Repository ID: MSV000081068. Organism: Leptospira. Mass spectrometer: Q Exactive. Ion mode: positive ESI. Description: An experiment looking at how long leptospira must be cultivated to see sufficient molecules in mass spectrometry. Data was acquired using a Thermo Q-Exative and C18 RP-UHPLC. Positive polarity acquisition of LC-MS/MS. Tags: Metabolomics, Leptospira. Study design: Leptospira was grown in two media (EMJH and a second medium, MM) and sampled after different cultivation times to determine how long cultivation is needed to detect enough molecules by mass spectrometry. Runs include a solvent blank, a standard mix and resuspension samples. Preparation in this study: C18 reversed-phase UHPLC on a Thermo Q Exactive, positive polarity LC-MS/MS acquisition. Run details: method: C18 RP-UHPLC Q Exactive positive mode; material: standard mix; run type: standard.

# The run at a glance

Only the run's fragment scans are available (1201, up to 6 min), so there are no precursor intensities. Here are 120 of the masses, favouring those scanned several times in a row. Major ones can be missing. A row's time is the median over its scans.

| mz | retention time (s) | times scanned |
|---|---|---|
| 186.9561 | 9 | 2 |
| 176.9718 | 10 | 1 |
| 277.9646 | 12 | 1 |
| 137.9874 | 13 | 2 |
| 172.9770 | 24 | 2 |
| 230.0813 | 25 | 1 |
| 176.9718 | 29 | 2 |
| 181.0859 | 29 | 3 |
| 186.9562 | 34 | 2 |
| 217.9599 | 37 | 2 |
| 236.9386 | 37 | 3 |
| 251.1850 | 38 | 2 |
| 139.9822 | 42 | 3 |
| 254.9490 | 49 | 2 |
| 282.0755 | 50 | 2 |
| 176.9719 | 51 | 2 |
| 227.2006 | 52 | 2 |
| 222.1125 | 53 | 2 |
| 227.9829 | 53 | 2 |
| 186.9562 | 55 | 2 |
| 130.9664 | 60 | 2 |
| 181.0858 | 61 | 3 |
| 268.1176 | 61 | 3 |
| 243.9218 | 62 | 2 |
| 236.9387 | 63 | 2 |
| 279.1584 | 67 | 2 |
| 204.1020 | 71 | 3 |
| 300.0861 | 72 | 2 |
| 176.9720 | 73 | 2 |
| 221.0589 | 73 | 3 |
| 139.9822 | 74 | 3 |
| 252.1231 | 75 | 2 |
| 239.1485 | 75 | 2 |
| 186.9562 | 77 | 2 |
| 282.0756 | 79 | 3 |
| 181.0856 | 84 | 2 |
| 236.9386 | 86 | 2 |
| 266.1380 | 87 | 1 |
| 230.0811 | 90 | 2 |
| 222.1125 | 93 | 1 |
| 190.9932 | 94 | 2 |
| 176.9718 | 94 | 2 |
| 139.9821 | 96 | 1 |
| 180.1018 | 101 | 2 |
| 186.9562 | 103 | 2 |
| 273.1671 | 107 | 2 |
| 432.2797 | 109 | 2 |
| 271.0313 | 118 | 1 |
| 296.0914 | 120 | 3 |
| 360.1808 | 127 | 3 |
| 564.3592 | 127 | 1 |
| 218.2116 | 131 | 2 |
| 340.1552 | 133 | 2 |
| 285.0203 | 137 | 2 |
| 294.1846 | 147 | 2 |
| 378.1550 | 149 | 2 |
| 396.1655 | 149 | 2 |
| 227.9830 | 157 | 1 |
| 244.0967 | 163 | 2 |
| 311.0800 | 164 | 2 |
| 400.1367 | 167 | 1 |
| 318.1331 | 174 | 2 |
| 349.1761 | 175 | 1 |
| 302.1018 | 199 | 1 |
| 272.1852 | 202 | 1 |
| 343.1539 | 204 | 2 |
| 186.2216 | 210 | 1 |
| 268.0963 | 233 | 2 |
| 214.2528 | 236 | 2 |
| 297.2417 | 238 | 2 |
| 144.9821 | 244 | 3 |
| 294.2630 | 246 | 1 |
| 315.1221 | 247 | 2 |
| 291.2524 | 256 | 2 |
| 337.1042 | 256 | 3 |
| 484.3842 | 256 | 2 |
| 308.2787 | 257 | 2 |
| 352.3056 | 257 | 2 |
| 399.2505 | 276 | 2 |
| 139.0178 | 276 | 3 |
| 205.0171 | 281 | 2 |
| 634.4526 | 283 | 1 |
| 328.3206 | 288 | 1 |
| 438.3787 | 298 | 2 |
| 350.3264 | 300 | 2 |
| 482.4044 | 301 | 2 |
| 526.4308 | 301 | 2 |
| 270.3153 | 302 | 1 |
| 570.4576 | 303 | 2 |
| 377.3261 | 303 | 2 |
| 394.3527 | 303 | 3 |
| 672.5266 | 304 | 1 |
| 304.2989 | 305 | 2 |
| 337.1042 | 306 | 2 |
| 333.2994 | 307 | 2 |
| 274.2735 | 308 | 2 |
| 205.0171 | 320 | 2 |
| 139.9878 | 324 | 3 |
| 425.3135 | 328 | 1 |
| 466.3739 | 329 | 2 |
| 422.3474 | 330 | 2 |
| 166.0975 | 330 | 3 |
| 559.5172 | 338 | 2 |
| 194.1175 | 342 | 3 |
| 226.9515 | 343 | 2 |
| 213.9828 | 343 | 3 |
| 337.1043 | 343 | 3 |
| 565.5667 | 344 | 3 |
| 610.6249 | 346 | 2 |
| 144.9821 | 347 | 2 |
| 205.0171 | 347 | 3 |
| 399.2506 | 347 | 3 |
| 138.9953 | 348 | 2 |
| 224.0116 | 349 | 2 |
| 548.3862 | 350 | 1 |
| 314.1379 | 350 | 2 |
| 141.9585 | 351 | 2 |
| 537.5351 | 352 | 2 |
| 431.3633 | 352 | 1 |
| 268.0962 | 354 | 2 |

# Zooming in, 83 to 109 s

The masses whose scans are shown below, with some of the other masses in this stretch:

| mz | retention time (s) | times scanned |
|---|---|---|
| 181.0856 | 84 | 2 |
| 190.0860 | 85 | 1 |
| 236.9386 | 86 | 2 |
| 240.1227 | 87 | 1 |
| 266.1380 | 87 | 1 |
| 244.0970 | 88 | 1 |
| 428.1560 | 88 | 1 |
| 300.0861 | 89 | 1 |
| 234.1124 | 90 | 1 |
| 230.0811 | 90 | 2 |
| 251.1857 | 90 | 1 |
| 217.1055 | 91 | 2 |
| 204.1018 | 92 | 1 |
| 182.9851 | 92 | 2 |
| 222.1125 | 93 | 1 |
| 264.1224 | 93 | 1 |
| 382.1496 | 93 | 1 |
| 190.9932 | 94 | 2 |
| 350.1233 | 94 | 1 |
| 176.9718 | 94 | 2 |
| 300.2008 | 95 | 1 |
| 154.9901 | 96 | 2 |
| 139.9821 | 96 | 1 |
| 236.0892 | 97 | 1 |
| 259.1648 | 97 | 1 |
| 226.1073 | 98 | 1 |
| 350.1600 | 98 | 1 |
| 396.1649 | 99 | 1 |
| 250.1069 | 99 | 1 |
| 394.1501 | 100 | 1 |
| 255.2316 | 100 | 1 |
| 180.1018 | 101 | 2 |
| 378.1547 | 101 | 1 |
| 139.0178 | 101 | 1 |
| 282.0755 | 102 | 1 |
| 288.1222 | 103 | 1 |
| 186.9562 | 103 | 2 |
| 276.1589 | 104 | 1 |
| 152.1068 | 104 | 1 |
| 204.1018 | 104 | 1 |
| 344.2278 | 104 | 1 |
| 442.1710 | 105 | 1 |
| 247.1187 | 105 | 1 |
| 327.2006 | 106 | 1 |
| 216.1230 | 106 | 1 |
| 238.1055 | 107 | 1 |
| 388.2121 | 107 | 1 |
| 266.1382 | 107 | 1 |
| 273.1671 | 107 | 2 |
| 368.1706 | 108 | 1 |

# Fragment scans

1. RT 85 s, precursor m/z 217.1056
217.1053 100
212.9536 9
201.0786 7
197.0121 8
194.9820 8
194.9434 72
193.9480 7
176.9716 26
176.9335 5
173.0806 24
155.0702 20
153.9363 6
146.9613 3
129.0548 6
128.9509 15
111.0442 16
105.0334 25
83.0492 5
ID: By mass alone: 129.0548 C6H9O3+, 111.0442 C6H7O2+. No formula scored well. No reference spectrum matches.

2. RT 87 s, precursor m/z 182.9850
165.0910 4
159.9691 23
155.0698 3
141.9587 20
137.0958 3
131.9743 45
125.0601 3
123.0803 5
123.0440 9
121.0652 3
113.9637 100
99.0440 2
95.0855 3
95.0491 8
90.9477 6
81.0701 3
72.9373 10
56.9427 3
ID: Likely inorganic or metal-containing ion. This scan alone may not settle the call.

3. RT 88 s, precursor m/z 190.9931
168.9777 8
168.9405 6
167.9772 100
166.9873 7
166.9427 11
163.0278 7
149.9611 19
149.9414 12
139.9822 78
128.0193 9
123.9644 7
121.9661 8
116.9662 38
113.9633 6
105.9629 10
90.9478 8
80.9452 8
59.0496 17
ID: Likely inorganic or metal-containing ion.

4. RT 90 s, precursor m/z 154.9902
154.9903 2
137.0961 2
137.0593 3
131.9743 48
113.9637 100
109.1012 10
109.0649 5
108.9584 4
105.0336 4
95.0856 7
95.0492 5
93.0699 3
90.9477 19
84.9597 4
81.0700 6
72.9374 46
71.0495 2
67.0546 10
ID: Likely inorganic or metal-containing ion.

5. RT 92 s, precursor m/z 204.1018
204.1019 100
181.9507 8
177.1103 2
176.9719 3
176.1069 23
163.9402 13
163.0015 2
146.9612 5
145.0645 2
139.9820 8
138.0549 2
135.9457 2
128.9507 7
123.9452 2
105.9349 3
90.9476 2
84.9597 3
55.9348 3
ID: The ion is C12H14NO2+. May be an in-source fragment.

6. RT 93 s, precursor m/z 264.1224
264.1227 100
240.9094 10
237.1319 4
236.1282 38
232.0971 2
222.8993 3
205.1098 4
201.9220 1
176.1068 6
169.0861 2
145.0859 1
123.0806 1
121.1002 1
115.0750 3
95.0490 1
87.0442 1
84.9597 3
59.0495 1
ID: The ion is C14H18NO4+.
Annotated peaks:
- 264.1227: precursor
- 236.1282: C13H18NO3+ (CO lost)
- 232.0971: C13H14NO3+ (CH4O lost)
- 176.1068: C11H14NO+ (C3H4O3 lost)
- 169.0861: C9H13O3+ (C5H5NO lost)
- 115.0750: C6H11O2+ (C8H7NO2 lost)

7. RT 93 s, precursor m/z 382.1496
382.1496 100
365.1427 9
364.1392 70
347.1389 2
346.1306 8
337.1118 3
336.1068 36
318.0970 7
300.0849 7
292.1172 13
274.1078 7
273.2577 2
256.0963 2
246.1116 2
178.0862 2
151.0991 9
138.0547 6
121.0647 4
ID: C18H24NO8+; most likely C18H23NO8 as [M+H]+. No structure assigned.
Annotated peaks:
- 382.1496: precursor
- 364.1392: C18H22NO7+ (H2O lost)
- 336.1068: C16H18NO7+ (C2H6O lost)
- 318.0970: C16H16NO6+
- 300.0849: C13H16O8+•
- 292.1172: C15H18NO5+ (C3H6O3 lost)
- 274.1078: C15H16NO4+ (C3H8O4 lost)
- 151.0991: C9H13NO+•
- 138.0547: C7H8NO2+
- 121.0647: C8H9O+

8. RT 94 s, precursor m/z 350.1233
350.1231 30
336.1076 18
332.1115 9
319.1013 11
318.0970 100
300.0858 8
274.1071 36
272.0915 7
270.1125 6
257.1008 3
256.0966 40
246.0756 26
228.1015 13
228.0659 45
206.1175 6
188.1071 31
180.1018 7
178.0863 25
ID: C17H20NO7+; most likely C17H19NO7 as [M+H]+. No structure assigned.
Annotated peaks:
- 350.1231: precursor
- 336.1076: C16H18NO7+ (CH2 lost)
- 332.1115: C17H18NO6+ (H2O lost)
- 318.0970: C16H16NO6+ (CH4O lost)
- 300.0858: C16H14NO5+
- 274.1071: C15H16NO4+ (C2H4O3 lost)
- 272.0915: C15H14NO4+ (C2H6O3 lost)
- 270.1125: C16H16NO3+ (CH4O4 lost)
- 256.0966: C15H14NO3+ (C2H6O4 lost)
- 246.0756: C13H12NO4+ (C4H8O3 lost)
- 228.1015: C14H14NO2+ (C3H6O5 lost)
- 228.0659: C13H10NO3+ (C4H10O4 lost)
- 206.1175: C12H16NO2+ (C5H4O5 lost)
- 188.1071: C12H14NO+ (C5H6O6 lost)
- 180.1018: C10H14NO2+ (C7H6O5 lost)
- 178.0863: C10H12NO2+ (C7H8O5 lost)

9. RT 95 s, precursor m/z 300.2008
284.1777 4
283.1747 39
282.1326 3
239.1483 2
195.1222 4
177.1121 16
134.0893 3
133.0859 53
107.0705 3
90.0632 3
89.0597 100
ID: [M+NH4]+ of C12H26O7: Hexaethylene glycol, OCCOCCOCCOCCOCCOCCO. Class: Organooxygen compounds.
Possible structures for C12H26O7 [M+NH4]+ (probability):
- Hexaethylene glycol, OCCOCCOCCOCCOCCOCCO 0.94
- something else 0.06
Annotated peaks:
- 283.1747: C12H27O7+ (NH3 lost)
- 133.0859: C6H13O3+ (piece *CCOCCOCCO)
- 89.0597: C4H9O2+ (piece *CCOCCO)

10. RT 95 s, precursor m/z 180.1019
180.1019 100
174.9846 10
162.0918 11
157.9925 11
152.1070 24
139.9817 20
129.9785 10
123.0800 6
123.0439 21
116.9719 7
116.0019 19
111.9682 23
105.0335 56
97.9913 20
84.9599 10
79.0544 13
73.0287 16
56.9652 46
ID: C10H14NO2+; most likely C10H13NO2 as [M+H]+. No structure assigned.

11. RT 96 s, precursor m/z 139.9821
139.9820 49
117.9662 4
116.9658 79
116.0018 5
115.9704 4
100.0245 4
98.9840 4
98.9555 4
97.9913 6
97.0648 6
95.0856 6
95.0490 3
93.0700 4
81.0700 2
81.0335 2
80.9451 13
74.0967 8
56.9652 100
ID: Likely inorganic or metal-containing ion.

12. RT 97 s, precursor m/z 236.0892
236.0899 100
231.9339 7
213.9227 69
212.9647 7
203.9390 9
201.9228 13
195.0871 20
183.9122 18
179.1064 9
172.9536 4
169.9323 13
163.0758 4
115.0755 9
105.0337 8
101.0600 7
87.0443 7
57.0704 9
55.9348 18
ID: By mass alone: 115.0755 C6H11O2+, 101.0600 C5H9O2+, 87.0443 C4H7O2+, 57.0704 C4H9+. No formula scored well. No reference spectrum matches.

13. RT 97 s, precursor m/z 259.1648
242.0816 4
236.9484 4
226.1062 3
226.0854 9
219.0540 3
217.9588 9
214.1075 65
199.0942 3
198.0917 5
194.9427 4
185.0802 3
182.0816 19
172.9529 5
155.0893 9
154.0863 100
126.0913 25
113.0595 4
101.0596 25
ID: The ion is C12H23N2O4+.
Annotated peaks:
- 214.1075: C10H16NO4+ (C2H7N lost)
- 182.0816: C9H12NO3+
- 154.0863: C8H12NO2+ (C4H11NO2 lost)
- 126.0913: C7H12NO+ (C5H11NO3 lost)
- 113.0595: C6H9O2+ (C6H14N2O2 lost)
- 101.0596: C5H9O2+ (C7H14N2O2 lost)

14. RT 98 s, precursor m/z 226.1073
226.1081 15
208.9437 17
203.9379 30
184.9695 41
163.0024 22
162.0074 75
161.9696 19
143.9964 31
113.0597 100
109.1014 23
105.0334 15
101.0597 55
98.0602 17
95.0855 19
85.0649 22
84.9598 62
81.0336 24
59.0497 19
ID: Ion formula probably C11H16NO4+.
Annotated peaks:
- 226.1081: precursor
- 113.0597: C6H9O2+ (C5H7NO2 lost)
- 109.1014: C8H13+ (C3H3NO4 lost)
- 105.0334: C7H5O+ (C4H11NO3 lost)
- 101.0597: C5H9O2+ (C6H7NO2 lost)
- 98.0602: C5H8NO+ (C6H8O3 lost)
- 95.0855: C7H11+ (C4H5NO4 lost)
- 85.0649: C5H9O+ (C6H7NO3 lost)
- 81.0336: C5H5O+ (C6H11NO3 lost)
- 59.0497: C3H7O+ (C8H9NO3 lost)

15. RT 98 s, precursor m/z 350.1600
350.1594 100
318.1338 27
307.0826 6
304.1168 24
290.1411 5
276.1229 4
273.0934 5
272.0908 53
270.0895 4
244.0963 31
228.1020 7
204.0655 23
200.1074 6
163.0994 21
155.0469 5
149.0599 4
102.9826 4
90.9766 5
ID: C18H24NO6+; most likely C18H23NO6 as [M+H]+. No structure assigned.
Possible structures for C18H23NO6 [M+H]+ (probability):
- CCOC(=O)C1(C#N)C(c2ccccc2)C(OC)(OC)C1(OC)OC 0.29
- something else 0.71
Annotated peaks:
- 350.1594: precursor
- 318.1338: C17H20NO5+ (CH4O lost)
- 304.1168: C16H18NO5+ (C2H6O lost)
- 276.1229: C15H18NO4+ (C3H6O2 lost)
- 272.0908: C15H14NO4+
- 244.0963: C14H14NO3+ (C4H10O3 lost)
- 228.1020: C14H14NO2+ (C4H10O4 lost)
- 204.0655: C11H10NO3+ (C7H14O3 lost)
- 200.1074: C13H14NO+ (C5H10O5 lost)
- 163.0994: C10H13NO+•
- 149.0599: C9H9O2+

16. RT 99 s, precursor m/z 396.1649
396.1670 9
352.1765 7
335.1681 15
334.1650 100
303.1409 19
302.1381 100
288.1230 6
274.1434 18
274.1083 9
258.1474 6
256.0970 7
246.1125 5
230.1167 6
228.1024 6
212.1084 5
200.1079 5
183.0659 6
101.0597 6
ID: C19H26NO8+; most likely C19H25NO8 as [M+H]+. No structure assigned.
Annotated peaks:
- 396.1670: precursor
- 352.1765: C18H26NO6+ (CO2 lost)
- 334.1650: C18H24NO5+ (CH2O3 lost)
- 302.1381: C17H20NO4+ (C2H6O4 lost)
- 288.1230: C16H18NO4+ (C3H8O4 lost)
- 274.1434: C16H20NO3+ (C3H6O5 lost)
- 274.1083: C15H16NO4+ (C4H10O4 lost)
- 246.1125: C14H16NO3+ (C5H10O5 lost)
- 230.1167: C14H16NO2+ (C5H10O6 lost)
- 228.1024: C14H14NO2+ (C5H12O6 lost)
- 200.1079: C13H14NO+ (C6H12O7 lost)
- 183.0659: C9H11O4+
- 101.0597: C5H9O2+

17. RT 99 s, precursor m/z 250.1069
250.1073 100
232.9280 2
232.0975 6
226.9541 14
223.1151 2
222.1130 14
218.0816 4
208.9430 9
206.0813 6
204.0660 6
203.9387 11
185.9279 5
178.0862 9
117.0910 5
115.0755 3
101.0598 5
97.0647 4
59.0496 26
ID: Ion formula probably C13H16NO4+.
Annotated peaks:
- 250.1073: precursor
- 232.0975: C13H14NO3+ (H2O lost)
- 222.1130: C12H16NO3+ (CO lost)
- 218.0816: C12H12NO3+ (CH4O lost)
- 206.0813: C11H12NO3+ (C2H4O lost)
- 204.0660: C11H10NO3+ (C2H6O lost)
- 178.0862: C10H12NO2+ (C3H4O2 lost)
- 115.0755: C6H11O2+ (C7H5NO2 lost)
- 101.0598: C5H9O2+ (C8H7NO2 lost)
- 97.0647: C6H9O+ (C7H7NO3 lost)
- 59.0496: C3H7O+ (C10H9NO3 lost)

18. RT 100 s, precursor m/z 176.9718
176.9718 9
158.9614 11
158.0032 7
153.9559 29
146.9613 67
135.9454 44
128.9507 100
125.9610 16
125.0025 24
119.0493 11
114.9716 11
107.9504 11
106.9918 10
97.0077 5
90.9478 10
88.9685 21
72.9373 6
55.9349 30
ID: Likely inorganic or metal-containing ion.

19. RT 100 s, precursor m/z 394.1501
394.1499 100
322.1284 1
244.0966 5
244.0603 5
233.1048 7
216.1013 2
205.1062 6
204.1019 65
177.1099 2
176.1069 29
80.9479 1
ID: Candidate ion formulas, none certain: C19H24NO8+ 0.62. Assuming C19H24NO8+: fragments: 244.0966 C14H14NO3+, 244.0603 C13H10NO4+, 204.1019 C12H14NO2+, 176.1069 C11H14NO+. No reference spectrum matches.

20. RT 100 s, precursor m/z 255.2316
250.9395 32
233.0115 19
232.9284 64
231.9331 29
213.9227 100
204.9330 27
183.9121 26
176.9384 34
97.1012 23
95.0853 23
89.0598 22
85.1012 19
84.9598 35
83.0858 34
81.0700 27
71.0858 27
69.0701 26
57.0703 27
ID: The ion is C16H31O2+. Some main peaks are unassigned, so the spectrum may be mixed.

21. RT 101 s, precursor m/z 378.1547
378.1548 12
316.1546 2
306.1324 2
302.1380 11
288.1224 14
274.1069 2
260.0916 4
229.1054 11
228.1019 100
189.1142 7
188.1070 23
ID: Ion formula probably C19H24NO7+. This ion alone may not settle the call.
Annotated peaks:
- 378.1548: precursor
- 302.1380: C17H20NO4+ (C2H4O3 lost)
- 288.1224: C16H18NO4+ (C3H6O3 lost)
- 260.0916: C14H14NO4+ (C5H10O3 lost)
- 228.1019: C14H14NO2+ (C5H10O5 lost)
- 188.1070: C12H14NO+ (C7H10O6 lost)

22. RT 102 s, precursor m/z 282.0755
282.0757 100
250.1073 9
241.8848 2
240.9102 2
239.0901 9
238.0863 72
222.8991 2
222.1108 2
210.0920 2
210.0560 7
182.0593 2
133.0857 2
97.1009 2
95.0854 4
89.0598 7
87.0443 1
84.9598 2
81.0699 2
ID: Ion formula probably C16H12NO4+.
Annotated peaks:
- 282.0757: precursor
- 238.0863: C15H12NO2+ (CO2 lost)
- 210.0560: C13H8NO2+ (C3H4O2 lost)

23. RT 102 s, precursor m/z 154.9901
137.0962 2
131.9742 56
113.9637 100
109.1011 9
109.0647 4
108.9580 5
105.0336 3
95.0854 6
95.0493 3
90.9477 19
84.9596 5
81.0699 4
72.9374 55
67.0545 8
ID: Likely inorganic or metal-containing ion.

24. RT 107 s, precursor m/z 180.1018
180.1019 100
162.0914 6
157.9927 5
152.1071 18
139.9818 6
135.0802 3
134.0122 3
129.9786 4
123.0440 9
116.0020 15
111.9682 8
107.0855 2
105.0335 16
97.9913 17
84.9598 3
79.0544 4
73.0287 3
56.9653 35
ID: C10H14NO2+; most likely C10H13NO2 as [M+H]+. No structure assigned.

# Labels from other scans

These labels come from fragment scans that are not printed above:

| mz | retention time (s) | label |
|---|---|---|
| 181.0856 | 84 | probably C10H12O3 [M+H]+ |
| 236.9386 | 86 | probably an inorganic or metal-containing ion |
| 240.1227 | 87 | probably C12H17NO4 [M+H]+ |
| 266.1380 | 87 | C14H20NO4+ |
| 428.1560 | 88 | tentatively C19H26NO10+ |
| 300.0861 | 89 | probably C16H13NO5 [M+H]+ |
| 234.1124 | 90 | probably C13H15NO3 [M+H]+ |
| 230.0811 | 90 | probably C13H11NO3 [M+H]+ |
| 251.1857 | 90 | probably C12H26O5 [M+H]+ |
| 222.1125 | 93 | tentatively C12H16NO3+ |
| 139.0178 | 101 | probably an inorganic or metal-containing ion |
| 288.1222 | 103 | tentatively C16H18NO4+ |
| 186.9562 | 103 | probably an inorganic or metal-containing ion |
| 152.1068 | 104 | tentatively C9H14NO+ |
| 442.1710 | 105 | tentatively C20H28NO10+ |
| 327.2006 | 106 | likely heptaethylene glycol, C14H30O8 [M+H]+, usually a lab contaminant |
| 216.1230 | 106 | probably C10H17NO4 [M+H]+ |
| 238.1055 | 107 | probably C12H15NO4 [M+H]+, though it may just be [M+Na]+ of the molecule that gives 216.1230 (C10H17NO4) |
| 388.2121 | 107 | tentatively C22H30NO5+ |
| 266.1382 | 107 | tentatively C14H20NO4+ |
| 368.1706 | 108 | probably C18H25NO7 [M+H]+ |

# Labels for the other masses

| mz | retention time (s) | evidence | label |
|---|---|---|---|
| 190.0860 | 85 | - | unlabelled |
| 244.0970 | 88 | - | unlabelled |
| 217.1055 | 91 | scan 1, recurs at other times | unlabelled (perhaps background, or a peak's tail) |
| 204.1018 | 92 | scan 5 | probably C12H14NO2+ |
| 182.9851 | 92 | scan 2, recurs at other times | probably an inorganic or metal-containing ion (perhaps background, or a peak's tail) |
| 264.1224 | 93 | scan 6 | C14H18NO4+ |
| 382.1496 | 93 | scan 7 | probably C18H23NO8 [M+H]+ |
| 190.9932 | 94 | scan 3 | probably an inorganic or metal-containing ion |
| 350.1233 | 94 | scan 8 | probably C17H19NO7 [M+H]+ |
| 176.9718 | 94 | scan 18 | probably an inorganic or metal-containing ion |
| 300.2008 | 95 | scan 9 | Hexaethylene glycol, C12H26O7 [M+NH4]+, usually a lab contaminant |
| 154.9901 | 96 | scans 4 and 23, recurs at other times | probably an inorganic or metal-containing ion (perhaps background, or a peak's tail) |
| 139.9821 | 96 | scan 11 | probably an inorganic or metal-containing ion |
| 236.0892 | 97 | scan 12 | unlabelled |
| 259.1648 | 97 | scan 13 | C12H23N2O4+ |
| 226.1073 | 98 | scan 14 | tentatively C11H16NO4+ |
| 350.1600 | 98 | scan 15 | probably C18H23NO6 [M+H]+ |
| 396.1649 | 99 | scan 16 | probably C19H25NO8 [M+H]+ |
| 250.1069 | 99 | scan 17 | tentatively C13H16NO4+ |
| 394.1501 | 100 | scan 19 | unlabelled |
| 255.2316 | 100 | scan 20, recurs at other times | probably C16H31O2+ (the spectrum may be mixed) (perhaps background, or a peak's tail) |
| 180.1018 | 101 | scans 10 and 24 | probably C10H13NO2 [M+H]+ |
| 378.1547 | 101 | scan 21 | tentatively C19H24NO7+ |
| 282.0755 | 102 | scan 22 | tentatively C16H12NO4+ |
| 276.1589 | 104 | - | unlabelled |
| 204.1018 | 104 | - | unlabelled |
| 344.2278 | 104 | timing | probably [M+NH4]+ of the molecule that gives 327.2006 (likely heptaethylene glycol), usually a lab contaminant |
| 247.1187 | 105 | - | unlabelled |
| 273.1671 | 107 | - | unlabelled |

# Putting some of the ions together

- At 106 s, 2 masses probably come from one molecule, likely heptaethylene glycol (C14H30O8), usually a lab contaminant: 327.2006 [M+H]+ and 344.2278 [M+NH4]+.